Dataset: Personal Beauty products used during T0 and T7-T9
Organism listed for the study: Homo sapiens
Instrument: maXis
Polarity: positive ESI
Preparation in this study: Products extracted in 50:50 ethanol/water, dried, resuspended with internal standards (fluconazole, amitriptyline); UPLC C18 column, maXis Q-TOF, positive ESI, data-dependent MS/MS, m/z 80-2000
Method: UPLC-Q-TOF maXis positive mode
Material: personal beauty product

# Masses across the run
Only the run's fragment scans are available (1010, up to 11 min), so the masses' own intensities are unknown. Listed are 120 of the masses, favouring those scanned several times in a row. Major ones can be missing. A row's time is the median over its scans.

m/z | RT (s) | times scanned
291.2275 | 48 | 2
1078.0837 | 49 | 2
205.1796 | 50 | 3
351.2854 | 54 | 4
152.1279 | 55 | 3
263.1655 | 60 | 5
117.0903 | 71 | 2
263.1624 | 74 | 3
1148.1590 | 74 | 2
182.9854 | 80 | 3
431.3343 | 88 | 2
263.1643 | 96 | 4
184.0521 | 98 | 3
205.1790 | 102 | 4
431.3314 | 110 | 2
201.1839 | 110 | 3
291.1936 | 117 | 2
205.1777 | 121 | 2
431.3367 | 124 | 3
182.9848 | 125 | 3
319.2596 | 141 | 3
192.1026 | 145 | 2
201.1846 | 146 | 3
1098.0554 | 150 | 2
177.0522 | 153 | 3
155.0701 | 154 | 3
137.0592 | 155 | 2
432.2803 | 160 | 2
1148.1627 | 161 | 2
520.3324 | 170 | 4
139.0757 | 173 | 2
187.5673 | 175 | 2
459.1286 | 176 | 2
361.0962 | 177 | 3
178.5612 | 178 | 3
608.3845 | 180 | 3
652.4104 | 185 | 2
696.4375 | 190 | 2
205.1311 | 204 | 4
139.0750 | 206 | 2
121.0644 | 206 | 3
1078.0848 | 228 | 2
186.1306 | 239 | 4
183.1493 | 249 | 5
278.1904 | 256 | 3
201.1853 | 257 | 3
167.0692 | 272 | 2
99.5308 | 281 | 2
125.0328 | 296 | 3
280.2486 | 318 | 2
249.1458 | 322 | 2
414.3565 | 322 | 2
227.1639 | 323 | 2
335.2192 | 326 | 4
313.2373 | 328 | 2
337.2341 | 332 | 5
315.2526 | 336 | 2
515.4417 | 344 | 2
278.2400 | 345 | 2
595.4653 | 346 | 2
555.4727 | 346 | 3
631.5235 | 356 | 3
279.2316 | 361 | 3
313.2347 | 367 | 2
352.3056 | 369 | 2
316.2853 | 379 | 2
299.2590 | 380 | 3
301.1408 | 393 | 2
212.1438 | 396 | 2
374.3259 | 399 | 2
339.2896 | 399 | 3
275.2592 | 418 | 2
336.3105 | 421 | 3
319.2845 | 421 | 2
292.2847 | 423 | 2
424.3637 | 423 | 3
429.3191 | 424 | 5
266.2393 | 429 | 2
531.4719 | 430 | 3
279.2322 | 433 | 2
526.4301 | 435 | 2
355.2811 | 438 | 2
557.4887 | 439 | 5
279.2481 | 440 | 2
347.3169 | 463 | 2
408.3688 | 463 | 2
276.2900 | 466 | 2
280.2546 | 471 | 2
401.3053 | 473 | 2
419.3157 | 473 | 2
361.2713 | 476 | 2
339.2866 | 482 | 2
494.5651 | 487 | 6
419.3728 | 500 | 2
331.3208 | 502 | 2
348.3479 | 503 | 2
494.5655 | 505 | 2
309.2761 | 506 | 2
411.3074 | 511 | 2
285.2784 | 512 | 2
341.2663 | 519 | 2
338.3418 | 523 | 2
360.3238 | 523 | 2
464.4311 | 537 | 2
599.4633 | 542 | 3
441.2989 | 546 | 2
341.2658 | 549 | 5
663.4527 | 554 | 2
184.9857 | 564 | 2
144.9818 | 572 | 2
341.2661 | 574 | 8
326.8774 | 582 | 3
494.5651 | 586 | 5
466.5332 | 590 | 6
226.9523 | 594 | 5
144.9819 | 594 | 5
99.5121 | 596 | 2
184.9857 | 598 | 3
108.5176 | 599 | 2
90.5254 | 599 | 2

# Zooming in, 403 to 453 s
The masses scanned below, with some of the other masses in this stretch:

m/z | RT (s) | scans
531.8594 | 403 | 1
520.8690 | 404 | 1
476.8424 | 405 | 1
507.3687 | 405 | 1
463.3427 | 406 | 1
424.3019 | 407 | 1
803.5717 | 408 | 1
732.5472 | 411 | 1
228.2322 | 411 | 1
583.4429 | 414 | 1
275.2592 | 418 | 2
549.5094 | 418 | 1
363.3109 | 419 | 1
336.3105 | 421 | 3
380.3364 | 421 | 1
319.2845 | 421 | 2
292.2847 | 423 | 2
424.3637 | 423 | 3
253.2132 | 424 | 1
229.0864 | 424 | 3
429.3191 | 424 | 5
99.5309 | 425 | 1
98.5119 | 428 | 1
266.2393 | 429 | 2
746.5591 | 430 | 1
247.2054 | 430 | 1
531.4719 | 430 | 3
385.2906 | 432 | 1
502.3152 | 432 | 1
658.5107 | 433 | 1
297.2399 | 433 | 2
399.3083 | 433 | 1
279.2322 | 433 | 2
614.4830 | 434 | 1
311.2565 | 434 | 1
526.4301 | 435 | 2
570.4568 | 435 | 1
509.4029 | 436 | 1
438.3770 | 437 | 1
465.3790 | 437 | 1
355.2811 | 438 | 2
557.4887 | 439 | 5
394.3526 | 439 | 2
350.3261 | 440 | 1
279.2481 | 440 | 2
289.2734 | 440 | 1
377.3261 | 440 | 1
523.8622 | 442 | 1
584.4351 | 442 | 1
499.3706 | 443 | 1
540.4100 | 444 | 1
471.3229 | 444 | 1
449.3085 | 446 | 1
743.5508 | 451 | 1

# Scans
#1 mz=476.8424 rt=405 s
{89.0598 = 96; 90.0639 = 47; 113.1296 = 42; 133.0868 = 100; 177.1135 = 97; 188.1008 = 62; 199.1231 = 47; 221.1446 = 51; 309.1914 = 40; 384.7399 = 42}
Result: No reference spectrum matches. No formula scored well. Fragments with one fitting formula: 89.0598 C4H9O2+.

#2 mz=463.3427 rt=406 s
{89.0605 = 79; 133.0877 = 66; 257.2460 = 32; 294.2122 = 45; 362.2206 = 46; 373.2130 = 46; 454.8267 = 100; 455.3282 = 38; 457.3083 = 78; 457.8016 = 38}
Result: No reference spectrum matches. No formula scored well. Fragments with one fitting formula: 89.0605 C4H9O2+.

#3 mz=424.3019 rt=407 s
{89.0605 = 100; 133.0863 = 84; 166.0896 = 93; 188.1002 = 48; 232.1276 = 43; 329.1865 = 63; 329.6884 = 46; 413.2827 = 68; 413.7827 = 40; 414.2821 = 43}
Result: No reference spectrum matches. No formula scored well. Fragments with one fitting formula: 89.0605 C4H9O2+.

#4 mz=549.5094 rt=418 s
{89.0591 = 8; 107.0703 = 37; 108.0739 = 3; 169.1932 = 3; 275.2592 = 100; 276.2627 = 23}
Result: [2M+H]+ of C16H34O3; a weak lead is 2-(2-dodecoxyethoxy)ethanol, CCCCCCCCCCCCOCCOCCO or something close to it. This ion alone may not settle the call.

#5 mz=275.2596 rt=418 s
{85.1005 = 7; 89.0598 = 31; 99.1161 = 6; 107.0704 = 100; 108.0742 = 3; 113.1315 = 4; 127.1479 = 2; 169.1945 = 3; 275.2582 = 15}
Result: Elutes with scan 4, and the two masses fit one molecule, C16H34O3, as [2M+H]+ there and [M+H]+ here. Fragments: 107.0704 C4H11O3+, 99.1161 C7H15+, 85.1005 C6H13+. [M+H]+ of C16H34O3; a weak lead is 2-(2-dodecoxyethoxy)ethanol, CCCCCCCCCCCCOCCOCCO or something close to it.
Chance of each structure for C16H34O3 [M+H]+:
  2-(2-dodecoxyethoxy)ethanol, CCCCCCCCCCCCOCCOCCO: 43%
  not listed: 57%

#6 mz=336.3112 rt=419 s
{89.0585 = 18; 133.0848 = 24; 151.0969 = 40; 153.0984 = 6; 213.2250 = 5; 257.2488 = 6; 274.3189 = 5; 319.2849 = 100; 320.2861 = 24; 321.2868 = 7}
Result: Ion formula probably C18H42NO4+. This ion alone may not settle the call.

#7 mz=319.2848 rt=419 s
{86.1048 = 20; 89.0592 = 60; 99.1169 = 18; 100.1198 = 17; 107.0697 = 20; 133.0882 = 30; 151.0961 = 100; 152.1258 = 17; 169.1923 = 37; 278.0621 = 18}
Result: The ion is C18H39O4+. This ion alone may not settle the call. Much of the strong signal is not assigned to this ion.

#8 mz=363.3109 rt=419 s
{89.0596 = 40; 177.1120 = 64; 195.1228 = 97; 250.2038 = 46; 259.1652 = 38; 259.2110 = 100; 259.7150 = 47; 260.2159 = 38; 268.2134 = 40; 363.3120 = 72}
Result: Ion formula probably C20H43O5+. This scan alone may not settle the call. Much of the strong signal is not assigned to this ion.

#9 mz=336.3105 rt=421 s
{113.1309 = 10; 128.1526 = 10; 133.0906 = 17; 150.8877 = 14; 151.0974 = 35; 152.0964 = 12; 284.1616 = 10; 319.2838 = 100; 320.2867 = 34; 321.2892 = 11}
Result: Ion formula probably C18H42NO4+. This ion alone may not settle the call.

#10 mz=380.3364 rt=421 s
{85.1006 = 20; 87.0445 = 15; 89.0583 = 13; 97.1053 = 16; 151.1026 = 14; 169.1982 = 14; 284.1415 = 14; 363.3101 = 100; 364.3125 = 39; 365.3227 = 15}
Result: Fragment formulas: 363.3101 C20H43O5+, 85.1006 C6H13+. [M+NH4]+ of C20H42O5; a weak lead is 3,6,9,12-Tetraoxatetracosan-1-ol, CCCCCCCCCCCCOCCOCCOCCOCCO or something close to it. Much of the strong signal is not assigned to this ion.

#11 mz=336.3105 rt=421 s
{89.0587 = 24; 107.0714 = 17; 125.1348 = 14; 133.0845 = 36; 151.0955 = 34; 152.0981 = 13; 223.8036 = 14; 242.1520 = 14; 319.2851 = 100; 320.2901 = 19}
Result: Ion formula probably C18H42NO4+. This ion alone may not settle the call.

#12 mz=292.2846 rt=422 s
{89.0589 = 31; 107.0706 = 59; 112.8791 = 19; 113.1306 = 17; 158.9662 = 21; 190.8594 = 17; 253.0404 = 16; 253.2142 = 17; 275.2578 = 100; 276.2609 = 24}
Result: Fragments: 275.2578 C16H35O3+, 107.0706 C4H11O3+. Ion formula probably C16H38NO3+.

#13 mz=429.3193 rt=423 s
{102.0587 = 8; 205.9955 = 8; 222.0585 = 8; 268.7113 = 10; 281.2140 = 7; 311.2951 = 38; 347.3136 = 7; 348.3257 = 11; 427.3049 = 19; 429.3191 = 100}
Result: Ion formula probably C22H46NaO6+. This ion alone may not settle the call.

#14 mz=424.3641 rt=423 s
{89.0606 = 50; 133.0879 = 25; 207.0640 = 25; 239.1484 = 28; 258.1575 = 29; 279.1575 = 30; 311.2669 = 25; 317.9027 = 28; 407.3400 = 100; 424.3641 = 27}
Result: Ion formula probably C22H50NO6+. Much of the strong signal is not assigned to this ion.

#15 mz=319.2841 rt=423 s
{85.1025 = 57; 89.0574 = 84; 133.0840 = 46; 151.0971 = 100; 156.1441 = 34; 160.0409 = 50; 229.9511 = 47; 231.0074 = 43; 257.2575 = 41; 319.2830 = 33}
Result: Peaks explained: 151.0971 C6H15O4+, 85.1025 C6H13+. C18H39O4+; most likely C18H38O4 as [M+H]+. No structure assigned. Much of the strong signal is not assigned to this ion.

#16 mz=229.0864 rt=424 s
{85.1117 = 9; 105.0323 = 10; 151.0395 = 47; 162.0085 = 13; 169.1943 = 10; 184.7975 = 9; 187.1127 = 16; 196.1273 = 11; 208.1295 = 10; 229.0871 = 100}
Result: Peaks explained: 151.0395 C8H7O3+, 105.0323 C7H5O+. C14H13O3+; most likely C14H12O3 as [M+H]+. No structure assigned.

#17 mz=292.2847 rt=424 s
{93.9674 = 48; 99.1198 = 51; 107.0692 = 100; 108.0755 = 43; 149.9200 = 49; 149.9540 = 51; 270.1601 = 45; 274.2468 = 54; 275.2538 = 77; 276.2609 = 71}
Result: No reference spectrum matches. No formula scored well. Fragments with one fitting formula: 107.0692 C4H11O3+.

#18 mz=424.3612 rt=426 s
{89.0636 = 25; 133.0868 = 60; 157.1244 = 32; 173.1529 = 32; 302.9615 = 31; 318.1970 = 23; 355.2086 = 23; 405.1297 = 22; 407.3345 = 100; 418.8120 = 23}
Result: Ion formula probably C22H50NO6+. This spectrum alone may not be enough to confirm it. Much of the strong signal is not assigned to this ion.

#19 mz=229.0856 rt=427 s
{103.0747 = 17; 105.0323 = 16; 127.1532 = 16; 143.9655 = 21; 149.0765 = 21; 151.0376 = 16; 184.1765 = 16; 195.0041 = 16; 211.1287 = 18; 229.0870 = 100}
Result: Ion formula probably C14H13O3+. This scan alone may not settle the call. Much of the strong signal is not assigned to this ion.

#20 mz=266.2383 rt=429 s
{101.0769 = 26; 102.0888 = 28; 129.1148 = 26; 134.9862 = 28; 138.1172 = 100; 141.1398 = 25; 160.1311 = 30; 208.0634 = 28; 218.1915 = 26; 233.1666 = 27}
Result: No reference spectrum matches. No formula scored well.

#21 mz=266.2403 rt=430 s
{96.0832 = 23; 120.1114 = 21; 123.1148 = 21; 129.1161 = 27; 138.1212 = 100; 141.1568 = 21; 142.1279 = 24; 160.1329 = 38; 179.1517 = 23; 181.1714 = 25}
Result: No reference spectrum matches. No formula scored well.

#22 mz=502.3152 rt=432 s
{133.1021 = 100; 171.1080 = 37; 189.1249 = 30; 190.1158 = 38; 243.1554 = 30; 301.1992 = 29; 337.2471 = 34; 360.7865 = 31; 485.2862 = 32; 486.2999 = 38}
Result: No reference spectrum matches. No formula scored well. Neutral losses: NH3 to 485.2862. Fragments with one fitting formula: 133.1021 C10H13+.

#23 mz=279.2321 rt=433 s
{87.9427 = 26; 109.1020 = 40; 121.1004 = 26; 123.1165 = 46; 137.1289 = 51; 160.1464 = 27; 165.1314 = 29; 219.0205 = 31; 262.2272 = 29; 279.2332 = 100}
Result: Peaks explained: 123.1165 C9H15+, 121.1004 C9H13+, 109.1020 C8H13+. The ion is C18H31O2+. Much of the strong signal is not assigned to this ion.

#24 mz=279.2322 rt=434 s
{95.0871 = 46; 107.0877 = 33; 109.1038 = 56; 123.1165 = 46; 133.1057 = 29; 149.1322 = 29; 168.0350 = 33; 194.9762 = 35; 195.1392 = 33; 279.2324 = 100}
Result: The ion is C18H31O2+. Much of the strong signal is not assigned to this ion.

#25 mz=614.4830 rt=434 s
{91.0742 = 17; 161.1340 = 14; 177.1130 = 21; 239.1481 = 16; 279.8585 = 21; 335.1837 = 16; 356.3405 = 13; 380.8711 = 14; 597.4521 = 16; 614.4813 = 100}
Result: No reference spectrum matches. No formula scored well. Neutral losses: NH3 to 597.4521. Fragments with one fitting formula: 91.0742 C4H11O2+.

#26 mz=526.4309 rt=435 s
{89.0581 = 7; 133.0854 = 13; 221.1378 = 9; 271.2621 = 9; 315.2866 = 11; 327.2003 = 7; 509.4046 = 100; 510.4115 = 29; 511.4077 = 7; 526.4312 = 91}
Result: Assigned product ions: 509.4046 C27H57O8+, 327.2003 C14H31O8+, 271.2621 C17H35O2+. C27H60NO8+; most likely C27H56O8 as [M+NH4]+. No structure assigned.
Chance of each structure for C27H56O8 [M+NH4]+:
  CCCCCCCCCCCCCOCCOCCOCCOCCOCCOCCOCCO: 22%
  CC(C)CCCCCCCCCCOCCOCCOCCOCCOCCOCCOCCO: 16%
  not listed: 62%

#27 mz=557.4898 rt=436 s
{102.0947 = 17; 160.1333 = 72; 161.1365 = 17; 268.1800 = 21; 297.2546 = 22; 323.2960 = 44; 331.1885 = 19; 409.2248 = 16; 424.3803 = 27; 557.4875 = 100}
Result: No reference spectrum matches. Tentative formulas, best first: C32H65N2O5+ 0.09.

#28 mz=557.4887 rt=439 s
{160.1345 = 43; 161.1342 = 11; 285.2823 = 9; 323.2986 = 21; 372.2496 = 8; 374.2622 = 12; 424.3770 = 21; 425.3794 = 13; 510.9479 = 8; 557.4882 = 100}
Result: Fragments: 425.3794 C30H49O+, 424.3770 C26H50NO3+, 160.1345 C8H18NO2+. Ion formula probably C32H65N2O5+.

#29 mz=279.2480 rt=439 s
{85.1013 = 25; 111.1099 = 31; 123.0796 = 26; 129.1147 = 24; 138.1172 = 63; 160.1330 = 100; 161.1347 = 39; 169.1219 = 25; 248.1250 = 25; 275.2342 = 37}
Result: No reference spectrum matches. No formula scored well.

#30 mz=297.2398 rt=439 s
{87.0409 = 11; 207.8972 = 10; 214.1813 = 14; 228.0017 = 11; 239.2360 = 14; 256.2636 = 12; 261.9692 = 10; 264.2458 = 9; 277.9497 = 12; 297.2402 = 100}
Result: Ion formula probably C18H33O3+. This ion alone may not settle the call.

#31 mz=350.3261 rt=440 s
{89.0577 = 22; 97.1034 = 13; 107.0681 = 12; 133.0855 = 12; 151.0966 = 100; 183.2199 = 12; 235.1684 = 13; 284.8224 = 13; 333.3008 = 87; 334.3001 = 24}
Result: [M+NH4]+ of C19H40O4; a weak lead is 2-[2-(2-tridecoxyethoxy)ethoxy]ethanol, CCCCCCCCCCCCCOCCOCCOCCO or something close to it. This scan alone may not settle the call.

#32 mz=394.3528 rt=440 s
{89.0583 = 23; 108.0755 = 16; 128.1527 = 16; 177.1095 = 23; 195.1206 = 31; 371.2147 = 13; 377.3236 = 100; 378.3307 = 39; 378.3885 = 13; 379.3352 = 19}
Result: Ion formula probably C21H48NO5+. This spectrum alone may not be enough to confirm it. Much of the strong signal is not assigned to this ion.

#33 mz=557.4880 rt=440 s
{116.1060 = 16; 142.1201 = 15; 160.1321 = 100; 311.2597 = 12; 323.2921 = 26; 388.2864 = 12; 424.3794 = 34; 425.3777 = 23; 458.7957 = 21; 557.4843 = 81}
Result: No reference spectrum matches. Tentative formulas, best first: C32H65N2O5+ 0.09.

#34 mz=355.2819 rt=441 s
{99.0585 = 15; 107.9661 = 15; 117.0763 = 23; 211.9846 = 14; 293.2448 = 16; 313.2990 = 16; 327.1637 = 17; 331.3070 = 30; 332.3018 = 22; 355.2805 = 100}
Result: Comes out with scan 31, and together they fit one molecule, C19H40O4, as [M+NH4]+ there and [M+Na]+ here. Without that clue: Ion formula probably C21H39O4+. This scan alone may not settle the call. Much of the strong signal is not assigned to this ion.

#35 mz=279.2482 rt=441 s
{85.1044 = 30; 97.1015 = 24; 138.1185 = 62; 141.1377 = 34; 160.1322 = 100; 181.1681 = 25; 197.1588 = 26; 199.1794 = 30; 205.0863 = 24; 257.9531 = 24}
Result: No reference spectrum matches. No formula scored well.

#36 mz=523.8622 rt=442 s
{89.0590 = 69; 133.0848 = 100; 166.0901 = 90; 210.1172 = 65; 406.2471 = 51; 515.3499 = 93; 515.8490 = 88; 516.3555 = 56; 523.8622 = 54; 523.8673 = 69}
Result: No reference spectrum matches. No formula scored well. Fragments with one fitting formula: 89.0590 C4H9O2+.

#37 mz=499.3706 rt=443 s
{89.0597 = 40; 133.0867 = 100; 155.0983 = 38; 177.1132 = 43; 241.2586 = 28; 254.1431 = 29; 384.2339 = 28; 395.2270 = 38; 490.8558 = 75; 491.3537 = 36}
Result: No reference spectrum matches. No formula scored well. Fragments with one fitting formula: 89.0597 C4H9O2+.

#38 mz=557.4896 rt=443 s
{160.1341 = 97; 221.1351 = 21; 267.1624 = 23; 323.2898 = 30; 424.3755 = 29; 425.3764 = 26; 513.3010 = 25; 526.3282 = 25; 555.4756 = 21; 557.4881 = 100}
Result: Fragments: 424.3755 C26H50NO3+, 160.1341 C8H18NO2+. Ion formula probably C32H65N2O5+.

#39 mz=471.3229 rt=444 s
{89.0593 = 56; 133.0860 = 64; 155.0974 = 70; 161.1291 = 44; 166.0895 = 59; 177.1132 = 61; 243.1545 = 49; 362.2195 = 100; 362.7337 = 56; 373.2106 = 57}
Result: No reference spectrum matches. No formula scored well. Fragments with one fitting formula: 89.0593 C4H9O2+.

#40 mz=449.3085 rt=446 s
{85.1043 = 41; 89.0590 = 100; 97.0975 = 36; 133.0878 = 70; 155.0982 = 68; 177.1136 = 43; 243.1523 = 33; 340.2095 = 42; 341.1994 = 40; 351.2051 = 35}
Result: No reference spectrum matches. No formula scored well. Fragments with one fitting formula: 89.0590 C4H9O2+.

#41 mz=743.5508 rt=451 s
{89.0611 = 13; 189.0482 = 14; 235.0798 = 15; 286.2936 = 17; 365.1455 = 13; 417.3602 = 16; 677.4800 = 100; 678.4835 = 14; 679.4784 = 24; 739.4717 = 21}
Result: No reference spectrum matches. No formula scored well. Fragments with one fitting formula: 89.0611 C4H9O2+.

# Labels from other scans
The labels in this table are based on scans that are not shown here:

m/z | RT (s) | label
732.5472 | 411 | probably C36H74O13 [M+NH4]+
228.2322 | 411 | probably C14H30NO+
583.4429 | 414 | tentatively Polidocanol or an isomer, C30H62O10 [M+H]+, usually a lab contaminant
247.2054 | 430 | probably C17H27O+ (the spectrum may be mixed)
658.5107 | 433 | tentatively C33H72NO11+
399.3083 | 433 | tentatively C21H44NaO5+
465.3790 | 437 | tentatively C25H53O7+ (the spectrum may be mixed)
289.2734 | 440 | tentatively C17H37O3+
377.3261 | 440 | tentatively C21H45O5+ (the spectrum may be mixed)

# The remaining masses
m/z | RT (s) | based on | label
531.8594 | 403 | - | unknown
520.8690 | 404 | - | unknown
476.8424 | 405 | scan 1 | unknown
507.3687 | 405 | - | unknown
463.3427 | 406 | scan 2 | unknown
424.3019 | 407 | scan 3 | unknown
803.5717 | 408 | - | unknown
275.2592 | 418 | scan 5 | tentatively 2-(2-dodecoxyethoxy)ethanol or an isomer, C16H34O3 [M+H]+, usually a lab contaminant
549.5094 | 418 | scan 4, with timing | probably [2M+H]+ of the molecule that gives 275.2592 (tentatively 2-(2-dodecoxyethoxy)ethanol or an isomer), usually a lab contaminant
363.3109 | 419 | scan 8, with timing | probably [M+H]+ of the molecule that gives 380.3364 (tentatively 3,6,9,12-Tetraoxatetracosan-1-ol or an isomer), usually a lab contaminant
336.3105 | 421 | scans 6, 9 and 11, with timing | probably [M+NH4]+ of the molecule that gives 319.2845 (C18H38O4)
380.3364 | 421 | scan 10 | tentatively 3,6,9,12-Tetraoxatetracosan-1-ol or an isomer, C20H42O5 [M+NH4]+ (the spectrum may be mixed), usually a lab contaminant
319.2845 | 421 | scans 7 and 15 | probably C18H38O4 [M+H]+ (the spectrum may be mixed)
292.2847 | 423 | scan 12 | tentatively C16H38NO3+
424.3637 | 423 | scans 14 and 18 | tentatively C22H50NO6+ (the spectrum may be mixed)
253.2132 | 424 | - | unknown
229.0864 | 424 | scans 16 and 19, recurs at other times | probably C14H12O3 [M+H]+ (perhaps background, or a peak's tail)
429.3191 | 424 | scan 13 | tentatively C22H46NaO6+
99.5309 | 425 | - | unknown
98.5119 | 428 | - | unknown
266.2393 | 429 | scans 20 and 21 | unknown
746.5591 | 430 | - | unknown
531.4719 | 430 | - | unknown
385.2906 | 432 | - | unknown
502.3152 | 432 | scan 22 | unknown
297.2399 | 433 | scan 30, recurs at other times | tentatively C18H33O3+ (perhaps background, or a peak's tail)
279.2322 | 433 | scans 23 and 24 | probably C18H31O2+ (the spectrum may be mixed)
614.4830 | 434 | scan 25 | unknown
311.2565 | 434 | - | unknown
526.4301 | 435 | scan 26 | probably C27H56O8 [M+NH4]+
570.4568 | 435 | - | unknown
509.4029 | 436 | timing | probably [M+H]+ of the molecule that gives 526.4301 (C27H56O8)
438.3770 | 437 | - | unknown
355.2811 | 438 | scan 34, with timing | tentatively C21H39O4+ (the spectrum may be mixed), though it may just be [M+Na]+ of the molecule that gives 350.3261 (tentatively 2-[2-(2-tridecoxyethoxy)ethoxy]ethanol or an isomer), usually a lab contaminant
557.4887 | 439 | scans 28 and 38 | tentatively C32H65N2O5+
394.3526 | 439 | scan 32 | tentatively C21H48NO5+ (the spectrum may be mixed)
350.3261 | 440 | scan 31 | tentatively 2-[2-(2-tridecoxyethoxy)ethoxy]ethanol or an isomer, C19H40O4 [M+NH4]+, usually a lab contaminant
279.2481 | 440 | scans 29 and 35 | unknown
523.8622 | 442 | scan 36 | unknown
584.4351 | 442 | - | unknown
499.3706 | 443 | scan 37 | unknown
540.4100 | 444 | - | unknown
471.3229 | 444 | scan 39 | unknown
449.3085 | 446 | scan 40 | unknown
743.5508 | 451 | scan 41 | unknown

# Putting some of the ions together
- At 418 s, 2 masses probably come from one molecule, tentatively 2-(2-dodecoxyethoxy)ethanol or an isomer (C16H34O3), usually a lab contaminant: 275.2592 [M+H]+ and 549.5094 [2M+H]+.
- At 421 s, 2 masses probably come from one molecule, tentatively 3,6,9,12-Tetraoxatetracosan-1-ol or an isomer (C20H42O5), usually a lab contaminant: 380.3364 [M+NH4]+ and 363.3109 [M+H]+.
- At 421 s, 2 masses probably come from one molecule, C18H38O4: 319.2845 [M+H]+ and 336.3105 [M+NH4]+.
- At 435 s, 2 masses probably come from one molecule, C27H56O8: 526.4301 [M+NH4]+ and 509.4029 [M+H]+.